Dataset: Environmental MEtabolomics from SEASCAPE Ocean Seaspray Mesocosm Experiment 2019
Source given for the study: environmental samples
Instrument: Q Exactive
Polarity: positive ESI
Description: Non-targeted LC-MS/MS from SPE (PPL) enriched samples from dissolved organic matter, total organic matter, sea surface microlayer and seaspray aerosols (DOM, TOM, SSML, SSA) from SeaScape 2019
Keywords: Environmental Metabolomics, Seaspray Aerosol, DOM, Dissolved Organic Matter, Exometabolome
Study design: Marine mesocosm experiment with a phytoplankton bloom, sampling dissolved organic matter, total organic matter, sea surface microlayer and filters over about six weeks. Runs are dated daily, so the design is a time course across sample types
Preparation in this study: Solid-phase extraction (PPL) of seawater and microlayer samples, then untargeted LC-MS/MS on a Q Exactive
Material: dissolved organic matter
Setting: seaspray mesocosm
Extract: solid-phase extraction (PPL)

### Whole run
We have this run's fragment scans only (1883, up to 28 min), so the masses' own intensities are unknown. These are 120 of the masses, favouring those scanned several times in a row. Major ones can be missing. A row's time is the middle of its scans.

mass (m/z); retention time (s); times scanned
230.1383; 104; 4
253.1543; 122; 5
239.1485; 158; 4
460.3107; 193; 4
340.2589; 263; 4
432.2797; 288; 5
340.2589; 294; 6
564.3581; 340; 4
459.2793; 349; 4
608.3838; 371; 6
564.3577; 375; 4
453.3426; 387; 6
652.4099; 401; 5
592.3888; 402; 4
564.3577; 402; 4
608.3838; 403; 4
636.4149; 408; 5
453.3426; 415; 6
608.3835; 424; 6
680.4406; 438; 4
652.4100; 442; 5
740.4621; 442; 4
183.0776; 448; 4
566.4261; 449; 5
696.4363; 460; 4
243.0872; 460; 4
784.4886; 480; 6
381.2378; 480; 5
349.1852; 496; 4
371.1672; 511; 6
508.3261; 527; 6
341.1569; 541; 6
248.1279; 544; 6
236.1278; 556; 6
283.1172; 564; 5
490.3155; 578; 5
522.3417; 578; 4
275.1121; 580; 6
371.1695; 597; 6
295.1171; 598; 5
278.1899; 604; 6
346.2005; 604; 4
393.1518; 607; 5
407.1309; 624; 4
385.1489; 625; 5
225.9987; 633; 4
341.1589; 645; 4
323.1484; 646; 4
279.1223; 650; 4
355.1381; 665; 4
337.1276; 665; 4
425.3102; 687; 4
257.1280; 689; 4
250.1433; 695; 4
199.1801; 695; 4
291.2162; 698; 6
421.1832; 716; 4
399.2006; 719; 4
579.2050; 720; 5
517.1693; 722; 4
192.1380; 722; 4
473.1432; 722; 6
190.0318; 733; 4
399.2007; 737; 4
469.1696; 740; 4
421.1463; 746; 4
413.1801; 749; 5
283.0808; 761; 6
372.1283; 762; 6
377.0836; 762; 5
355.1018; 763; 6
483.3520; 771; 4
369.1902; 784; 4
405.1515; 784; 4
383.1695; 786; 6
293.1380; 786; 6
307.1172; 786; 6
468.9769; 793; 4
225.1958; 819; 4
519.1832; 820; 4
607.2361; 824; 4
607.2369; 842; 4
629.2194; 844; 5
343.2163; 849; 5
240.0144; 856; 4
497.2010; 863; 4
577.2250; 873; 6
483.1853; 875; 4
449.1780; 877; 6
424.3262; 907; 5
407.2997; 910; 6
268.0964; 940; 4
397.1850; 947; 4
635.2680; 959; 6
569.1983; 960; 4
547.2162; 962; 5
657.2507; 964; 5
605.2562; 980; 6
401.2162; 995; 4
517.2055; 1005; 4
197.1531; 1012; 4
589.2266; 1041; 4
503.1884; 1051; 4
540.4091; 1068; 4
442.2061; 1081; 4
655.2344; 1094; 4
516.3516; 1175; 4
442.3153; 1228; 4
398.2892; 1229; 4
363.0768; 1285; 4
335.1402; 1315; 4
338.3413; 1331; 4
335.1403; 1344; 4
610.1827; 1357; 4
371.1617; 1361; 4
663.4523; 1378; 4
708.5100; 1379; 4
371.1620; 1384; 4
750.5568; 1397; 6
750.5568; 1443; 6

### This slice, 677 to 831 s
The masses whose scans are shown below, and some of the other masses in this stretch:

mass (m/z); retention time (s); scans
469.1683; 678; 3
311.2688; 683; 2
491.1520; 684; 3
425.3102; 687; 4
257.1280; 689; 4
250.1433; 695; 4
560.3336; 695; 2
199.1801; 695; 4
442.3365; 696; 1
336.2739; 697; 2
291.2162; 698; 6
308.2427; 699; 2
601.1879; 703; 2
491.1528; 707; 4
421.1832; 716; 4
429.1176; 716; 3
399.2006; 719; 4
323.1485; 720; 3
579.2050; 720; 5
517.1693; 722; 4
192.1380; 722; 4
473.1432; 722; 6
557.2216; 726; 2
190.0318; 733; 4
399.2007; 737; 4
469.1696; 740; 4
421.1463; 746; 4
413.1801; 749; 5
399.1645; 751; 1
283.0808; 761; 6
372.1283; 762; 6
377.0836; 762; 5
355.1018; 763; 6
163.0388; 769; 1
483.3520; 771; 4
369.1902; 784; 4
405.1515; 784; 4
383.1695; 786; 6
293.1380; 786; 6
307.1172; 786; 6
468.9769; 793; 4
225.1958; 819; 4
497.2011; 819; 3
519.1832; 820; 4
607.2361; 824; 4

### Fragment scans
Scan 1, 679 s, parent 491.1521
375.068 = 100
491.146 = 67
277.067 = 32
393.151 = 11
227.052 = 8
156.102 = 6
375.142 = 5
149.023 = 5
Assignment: Low-mass fragments fit 156.102 C8H14NO2+.

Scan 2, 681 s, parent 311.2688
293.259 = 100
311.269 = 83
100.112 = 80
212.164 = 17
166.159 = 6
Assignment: [M+H]+ of C18H34N2O2; best candidate, uncertain: 1,8-diazacycloicosane-9,20-dione, O=C1CCCCCCCCCCC(=O)NCCCCCCN1. (p = 0.52).
Candidates for C18H34N2O2 [M+H]+, with the chance of each:
- 1,8-diazacycloicosane-9,20-dione, O=C1CCCCCCCCCCC(=O)NCCCCCCN1 0.52
- something else 0.48
Annotated peaks:
- 311.269 C18H35N2O2+ precursor
- 293.259 C18H33N2O+ loss of H2O
- 212.164 C12H22NO2+ loss of C6H13N
- 166.159 C11H20N+ loss of C7H15NO2
- 100.112 C6H14N+

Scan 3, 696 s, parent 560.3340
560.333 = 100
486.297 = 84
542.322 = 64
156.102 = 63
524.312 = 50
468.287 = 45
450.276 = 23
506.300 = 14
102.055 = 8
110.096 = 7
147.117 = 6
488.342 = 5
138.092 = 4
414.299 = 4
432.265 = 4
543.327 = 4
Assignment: Neutral losses: H2O to 542.322, 2 H2O to 524.312. Low-mass fragments fit 156.102 C8H14NO2+, 147.117 C11H15+, 110.096 C7H12N+, 102.055 C4H8NO2+.

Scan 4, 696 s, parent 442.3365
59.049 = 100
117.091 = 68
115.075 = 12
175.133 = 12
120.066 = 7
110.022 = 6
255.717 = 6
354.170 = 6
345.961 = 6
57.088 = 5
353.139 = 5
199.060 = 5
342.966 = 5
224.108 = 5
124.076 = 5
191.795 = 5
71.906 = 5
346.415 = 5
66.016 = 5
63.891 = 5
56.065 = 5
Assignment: Likely PPG (7), CC(O)COC(C)COC(C)COC(C)COC(C)COC(C)COC(C)CO (C21H44O8, [M+NH4]+). (p = 0.81). Class: Organooxygen compounds.
Candidates for C21H44O8 [M+NH4]+, with the chance of each:
- PPG (7), CC(O)COC(C)COC(C)COC(C)COC(C)COC(C)COC(C)CO 0.81
- CC(O)COCC(C)OCC(C)OCC(C)OCC(C)OCC(C)OCC(C)O 0.03
- something else 0.16
Annotated peaks:
- 175.133 C9H19O3+
- 117.091 C6H13O2+
- 115.075 C6H11O2+
- 59.049 C3H7O+

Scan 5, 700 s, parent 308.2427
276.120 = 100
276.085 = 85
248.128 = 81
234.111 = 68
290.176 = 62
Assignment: Best ion formula, uncertain: C15H34NO5+. Another ion of the same compound would help confirm this.

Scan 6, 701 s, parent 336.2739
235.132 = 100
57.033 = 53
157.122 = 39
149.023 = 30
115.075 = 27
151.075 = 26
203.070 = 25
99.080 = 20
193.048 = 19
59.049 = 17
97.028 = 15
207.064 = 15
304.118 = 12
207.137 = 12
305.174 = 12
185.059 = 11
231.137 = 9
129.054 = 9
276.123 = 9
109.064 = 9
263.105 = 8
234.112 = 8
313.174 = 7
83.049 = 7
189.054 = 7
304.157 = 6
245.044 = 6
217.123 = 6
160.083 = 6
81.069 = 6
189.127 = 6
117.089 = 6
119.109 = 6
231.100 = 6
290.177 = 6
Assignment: C17H38NO5+; most likely C17H34O5 as [M+NH4]+. No structure assigned.

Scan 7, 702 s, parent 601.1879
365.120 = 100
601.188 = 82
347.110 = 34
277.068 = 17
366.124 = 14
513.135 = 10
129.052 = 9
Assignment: Likely O=C(OCCOCCO)c1ccccc1C(=O)OCCOCCOC(=O)c1ccccc1C(=O)OCCOCCO (C28H34O13, [M+Na]+). (p = 0.71). Class: Carboxylic acids and derivatives.
Candidates for C28H34O13 [M+Na]+, with the chance of each:
- O=C(OCCOCCO)c1ccccc1C(=O)OCCOCCOC(=O)c1ccccc1C(=O)OCCOCCO 0.71
- something else 0.29
Annotated peaks:
- 601.188 C28H34NaO13+ precursor
- 513.135 C24H26NaO11+ loss of C4H8O2
- 365.120 C16H22NaO8+
- 347.110 C16H20NaO7+
- 277.068 C12H14NaO6+
- 129.052 C4H10NaO3+

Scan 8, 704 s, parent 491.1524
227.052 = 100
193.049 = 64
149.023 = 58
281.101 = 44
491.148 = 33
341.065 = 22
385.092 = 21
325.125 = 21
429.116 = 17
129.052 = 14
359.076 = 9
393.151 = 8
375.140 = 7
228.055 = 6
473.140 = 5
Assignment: Best ion formula, uncertain: C22H28NaO11+. Another ion of the same compound would help confirm this. (p = 0.79).
Annotated peaks:
- 491.148 C22H28NaO11+ precursor
- 473.140 C22H26NaO10+ loss of H2O
- 393.151 C18H26NaO8+ loss of C4H2O3
- 385.092 C20H17O8+
- 375.140 C18H24NaO7+ loss of C4H4O4
- 325.125 C14H22NaO7+ loss of C8H6O4
- 281.101 C14H17O6+
- 227.052 C8H12NaO6+
- 193.049 C10H9O4+
- 149.023 C8H5O3+
- 129.052 C4H10NaO3+

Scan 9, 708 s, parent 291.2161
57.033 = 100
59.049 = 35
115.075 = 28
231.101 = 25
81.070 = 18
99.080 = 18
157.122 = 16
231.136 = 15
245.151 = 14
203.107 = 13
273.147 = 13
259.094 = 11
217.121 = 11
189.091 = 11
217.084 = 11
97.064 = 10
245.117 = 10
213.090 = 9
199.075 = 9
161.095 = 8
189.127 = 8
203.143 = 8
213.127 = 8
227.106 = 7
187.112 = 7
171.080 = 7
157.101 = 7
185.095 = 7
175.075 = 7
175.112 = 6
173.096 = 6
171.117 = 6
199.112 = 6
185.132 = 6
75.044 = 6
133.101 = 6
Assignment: C15H31O5+; most likely C15H30O5 as [M+H]+. No structure assigned. (p = 0.92).
Candidates, with the chance of each:
- C=CCOCC(C)OCC(C)OCC(C)OCC(C)O as [M+H]+ 0.24
- 2-[2-[2-(2-prop-2-enoxypropoxy)propoxy]propoxy]propan-1-ol, C=CCOC(C)COC(C)COC(C)COC(C)CO as [M+H]+ 0.08
- PPG (5), CC(O)COC(C)COC(C)COC(C)COC(C)CO as [M+H-H2O]+ 0.04
- something else 0.64
Annotated peaks:
- 203.143 C14H19O+
- 189.127 C13H17O+
- 175.112 C12H15O+
- 157.122 C9H17O2+ loss of C6H14O3
- 157.101 C12H13+
- 133.101 C10H13+
- 115.075 C6H11O2+ loss of C9H20O3
- 99.080 C6H11O+ loss of C9H20O4
- 97.064 C6H9O+
- 81.070 C6H9+
- 75.044 C3H7O2+
- 59.049 C3H7O+
- 57.033 C3H5O+

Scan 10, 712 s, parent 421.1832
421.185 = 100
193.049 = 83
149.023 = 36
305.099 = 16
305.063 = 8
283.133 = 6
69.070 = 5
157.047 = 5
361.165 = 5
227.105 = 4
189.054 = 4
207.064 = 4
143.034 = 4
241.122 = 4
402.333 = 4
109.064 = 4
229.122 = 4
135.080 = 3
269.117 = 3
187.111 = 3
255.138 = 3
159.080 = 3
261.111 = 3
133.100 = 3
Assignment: Best ion formula, uncertain: C20H30NaO8+. This scan alone may not settle the call. (p = 0.66).
Annotated peaks:
- 421.185 C20H30NaO8+ precursor
- 305.099 C14H18NaO6+ loss of C6H12O2
- 305.063 C13H14NaO7+ loss of C7H16O
- 283.133 C18H19O3+
- 269.117 C17H17O3+
- 261.111 C15H17O4+
- 255.138 C17H19O2+
- 229.122 C15H17O2+
- 207.064 C11H11O4+
- 193.049 C10H9O4+
- 189.054 C11H9O3+
- 187.111 C13H15O+
- 159.080 C11H11O+
- 157.047 C5H10NaO4+
- 149.023 C8H5O3+
- 143.034 C6H7O4+
- 135.080 C9H11O+
- 133.100 C10H13+
- 109.064 C7H9O+
- 69.070 C5H9+

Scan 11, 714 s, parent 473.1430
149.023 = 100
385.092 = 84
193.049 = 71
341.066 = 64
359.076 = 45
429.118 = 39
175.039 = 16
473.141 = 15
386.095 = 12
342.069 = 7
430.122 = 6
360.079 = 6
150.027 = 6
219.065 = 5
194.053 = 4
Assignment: Tentatively O=C1OCCOCCOC(=O)c2cccc(c2)C(=O)OCCOCCOC(=O)c2cccc1c2 or a related isomer (C24H24O10, [M+H]+). (p = 0.52). Class: Carboxylic acids and derivatives.
Annotated peaks:
- 473.141 C24H25O10+ precursor
- 429.118 C22H21O9+ loss of C2H4O
- 385.092 C20H17O8+ loss of C4H8O2
- 359.076 C18H15O8+ loss of C6H10O2
- 341.066 C18H13O7+ loss of C6H12O3
- 219.065 C12H11O4+
- 193.049 C10H9O4+
- 175.039 C10H7O3+
- 149.023 C8H5O3+

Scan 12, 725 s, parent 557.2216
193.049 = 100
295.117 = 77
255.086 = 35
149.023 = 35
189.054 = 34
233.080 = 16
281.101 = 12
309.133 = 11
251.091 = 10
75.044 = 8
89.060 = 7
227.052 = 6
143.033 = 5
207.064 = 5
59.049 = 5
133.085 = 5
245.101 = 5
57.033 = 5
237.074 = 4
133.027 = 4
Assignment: C26H37O13+; most likely C26H36O13 as [M+H]+. No structure assigned. Another ion of the same compound would help confirm this. (p = 0.83).
Annotated peaks:
- 309.133 C16H21O6+
- 295.117 C15H19O6+
- 281.101 C14H17O6+
- 255.086 C12H15O6+
- 251.091 C13H15O5+
- 245.101 C11H17O6+
- 233.080 C13H13O4+
- 207.064 C11H11O4+
- 193.049 C10H9O4+
- 189.054 C11H9O3+
- 149.023 C8H5O3+
- 143.033 C6H7O4+
- 133.085 C6H13O3+
- 133.027 C8H5O2+
- 89.060 C4H9O2+
- 75.044 C3H7O2+
- 59.049 C3H7O+
- 57.033 C3H5O+

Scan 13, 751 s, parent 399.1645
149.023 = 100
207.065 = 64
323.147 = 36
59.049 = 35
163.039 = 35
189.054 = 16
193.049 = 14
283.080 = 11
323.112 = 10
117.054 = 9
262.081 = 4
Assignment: Best ion formula, uncertain: C19H27O9+. (p = 0.75).
Annotated peaks:
- 323.147 C17H23O6+ loss of C2H4O3
- 323.112 C16H19O7+ loss of C3H8O2
- 283.080 C13H15O7+ loss of C6H12O2
- 207.065 C11H11O4+ loss of C8H16O5
- 193.049 C10H9O4+
- 189.054 C11H9O3+
- 163.039 C9H7O3+
- 149.023 C8H5O3+
- 117.054 C5H9O3+
- 59.049 C3H7O+

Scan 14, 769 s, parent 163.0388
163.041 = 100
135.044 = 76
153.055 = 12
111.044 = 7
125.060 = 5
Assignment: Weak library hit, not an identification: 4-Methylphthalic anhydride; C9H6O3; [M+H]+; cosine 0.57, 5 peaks. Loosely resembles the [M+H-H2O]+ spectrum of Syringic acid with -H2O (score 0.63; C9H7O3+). Candidate ion formulas, none certain: C9H7O3+, score 0.84. Neutral losses: CO to 135.044.

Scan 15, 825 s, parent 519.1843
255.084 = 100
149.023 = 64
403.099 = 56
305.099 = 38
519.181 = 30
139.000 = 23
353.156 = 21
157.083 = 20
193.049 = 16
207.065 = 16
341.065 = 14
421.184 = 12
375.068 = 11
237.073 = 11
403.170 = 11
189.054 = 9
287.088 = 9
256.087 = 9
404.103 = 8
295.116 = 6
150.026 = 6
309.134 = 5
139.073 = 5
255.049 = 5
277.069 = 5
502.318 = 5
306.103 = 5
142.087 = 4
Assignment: C24H32NaO11+; most likely C24H32O11 as [M+Na]+. No structure assigned. (p = 0.93). Class: Carboxylic acids and derivatives.
Annotated peaks:
- 519.181 C24H32NaO11+ precursor
- 421.184 C22H29O8+ loss of C2H3NaO3
- 403.099 C18H20NaO9+ loss of C6H12O2
- 375.068 C16H16NaO9+ loss of C8H16O2
- 353.156 C16H26NaO7+ loss of C8H6O4
- 305.099 C14H18NaO6+
- 295.116 C15H19O6+
- 287.088 C14H16NaO5+
- 255.084 C10H16NaO6+
- 255.049 C11H11O7+
- 237.073 C10H14NaO5+
- 207.065 C11H11O4+
- 193.049 C10H9O4+
- 189.054 C11H9O3+
- 157.083 C6H14NaO3+
- 149.023 C8H5O3+
- 139.073 C6H12NaO2+
- 139.000 C4H4NaO4+

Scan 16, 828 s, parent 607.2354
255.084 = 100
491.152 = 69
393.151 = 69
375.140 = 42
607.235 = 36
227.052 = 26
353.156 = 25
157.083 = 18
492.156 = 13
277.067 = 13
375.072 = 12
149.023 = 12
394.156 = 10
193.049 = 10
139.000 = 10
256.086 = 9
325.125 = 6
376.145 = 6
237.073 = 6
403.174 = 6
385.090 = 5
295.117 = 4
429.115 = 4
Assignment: C28H40NaO13+; most likely C28H40O13 as [M+Na]+. No structure assigned. (p = 0.99).
Annotated peaks:
- 607.235 C28H40NaO13+ precursor
- 491.152 C22H28NaO11+ loss of C6H12O2
- 429.115 C20H22NaO9+ loss of C8H18O4
- 403.174 C22H27O7+
- 393.151 C18H26NaO8+
- 375.140 C18H24NaO7+
- 353.156 C16H26NaO7+
- 325.125 C14H22NaO7+
- 295.117 C15H19O6+
- 277.067 C12H14NaO6+
- 255.084 C10H16NaO6+
- 237.073 C10H14NaO5+
- 227.052 C8H12NaO6+
- 193.049 C10H9O4+
- 157.083 C6H14NaO3+
- 149.023 C8H5O3+
- 139.000 C4H4NaO4+

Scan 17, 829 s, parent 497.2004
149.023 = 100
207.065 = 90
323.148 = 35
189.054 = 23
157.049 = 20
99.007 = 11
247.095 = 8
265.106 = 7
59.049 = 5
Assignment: Elutes with scan 15, and the two masses fit one molecule, C24H32O11, as [M+Na]+ there and [M+H]+ here. That would make the ion C24H33O11+.
Annotated peaks:
- 323.148 C17H23O6+ loss of C7H10O5
- 265.106 C14H17O5+
- 247.095 C14H15O4+
- 207.065 C11H11O4+
- 189.054 C11H9O3+
- 157.049 C7H9O4+
- 149.023 C8H5O3+
- 99.007 C4H3O3+
- 59.049 C3H7O+

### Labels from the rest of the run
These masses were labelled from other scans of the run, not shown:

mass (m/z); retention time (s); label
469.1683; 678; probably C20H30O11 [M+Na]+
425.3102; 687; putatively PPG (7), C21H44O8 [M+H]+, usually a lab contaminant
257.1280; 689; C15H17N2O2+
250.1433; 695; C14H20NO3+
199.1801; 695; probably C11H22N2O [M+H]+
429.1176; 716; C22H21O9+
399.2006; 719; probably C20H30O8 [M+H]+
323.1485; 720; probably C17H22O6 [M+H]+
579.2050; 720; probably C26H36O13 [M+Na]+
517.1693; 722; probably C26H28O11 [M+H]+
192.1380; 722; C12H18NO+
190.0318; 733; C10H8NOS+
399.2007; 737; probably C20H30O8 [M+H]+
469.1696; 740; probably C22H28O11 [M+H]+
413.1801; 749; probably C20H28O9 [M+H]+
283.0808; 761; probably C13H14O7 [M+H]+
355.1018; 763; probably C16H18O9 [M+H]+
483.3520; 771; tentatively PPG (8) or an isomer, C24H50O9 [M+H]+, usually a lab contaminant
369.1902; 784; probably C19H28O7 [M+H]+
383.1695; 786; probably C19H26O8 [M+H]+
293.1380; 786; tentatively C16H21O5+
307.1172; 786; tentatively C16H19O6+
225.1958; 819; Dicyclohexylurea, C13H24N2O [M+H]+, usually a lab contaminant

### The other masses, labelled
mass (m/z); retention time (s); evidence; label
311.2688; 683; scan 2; tentatively 1,8-diazacycloicosane-9,20-dione, C18H34N2O2 [M+H]+, usually a lab contaminant
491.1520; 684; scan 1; unlabelled
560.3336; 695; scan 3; unlabelled
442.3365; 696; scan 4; likely PPG (7), C21H44O8 [M+NH4]+, usually a lab contaminant
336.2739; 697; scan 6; probably C17H34O5 [M+NH4]+
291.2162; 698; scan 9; probably C15H30O5 [M+H]+
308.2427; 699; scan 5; tentatively C15H34NO5+
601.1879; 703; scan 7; likely O=C(OCCOCCO)c1ccccc1C(=O)OCCOCCOC(=O)c1ccccc1C(=O)OCCOCCO, C28H34O13 [M+Na]+, usually a lab contaminant
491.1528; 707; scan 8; tentatively C22H28NaO11+
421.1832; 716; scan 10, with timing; probably [M+Na]+ of the molecule that gives 399.2006 (C20H30O8)
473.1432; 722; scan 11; tentatively O=C1OCCOCCOC(=O)c2cccc(c2)C(=O)OCCOCCOC(=O)c2cccc1c2 or an isomer, C24H24O10 [M+H]+, usually a lab contaminant
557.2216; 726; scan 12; probably C26H36O13 [M+H]+
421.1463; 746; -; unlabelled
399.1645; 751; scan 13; tentatively C19H27O9+
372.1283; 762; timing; probably [M+NH4]+ of the molecule that gives 355.1018 (C16H18O9)
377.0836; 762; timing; probably [M+Na]+ of the molecule that gives 355.1018 (C16H18O9)
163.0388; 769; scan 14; unlabelled
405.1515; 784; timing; probably [M+Na]+ of the molecule that gives 383.1695 (C19H26O8)
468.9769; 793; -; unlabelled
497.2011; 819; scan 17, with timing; probably [M+H]+ of the molecule that gives 519.1832 (C24H32O11)
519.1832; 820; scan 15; probably C24H32O11 [M+Na]+
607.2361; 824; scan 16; probably C28H40O13 [M+Na]+

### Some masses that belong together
- At 719 s, 2 masses probably come from one molecule, C20H30O8: 399.2006 [M+H]+ and 421.1832 [M+Na]+.
- At 763 s, 3 masses probably come from one molecule, C16H18O9: 355.1018 [M+H]+, 377.0836 [M+Na]+ and 372.1283 [M+NH4]+.
- At 786 s, 2 masses probably come from one molecule, C19H26O8: 383.1695 [M+H]+ and 405.1515 [M+Na]+.
- At 820 s, 2 masses probably come from one molecule, C24H32O11: 519.1832 [M+Na]+ and 497.2011 [M+H]+.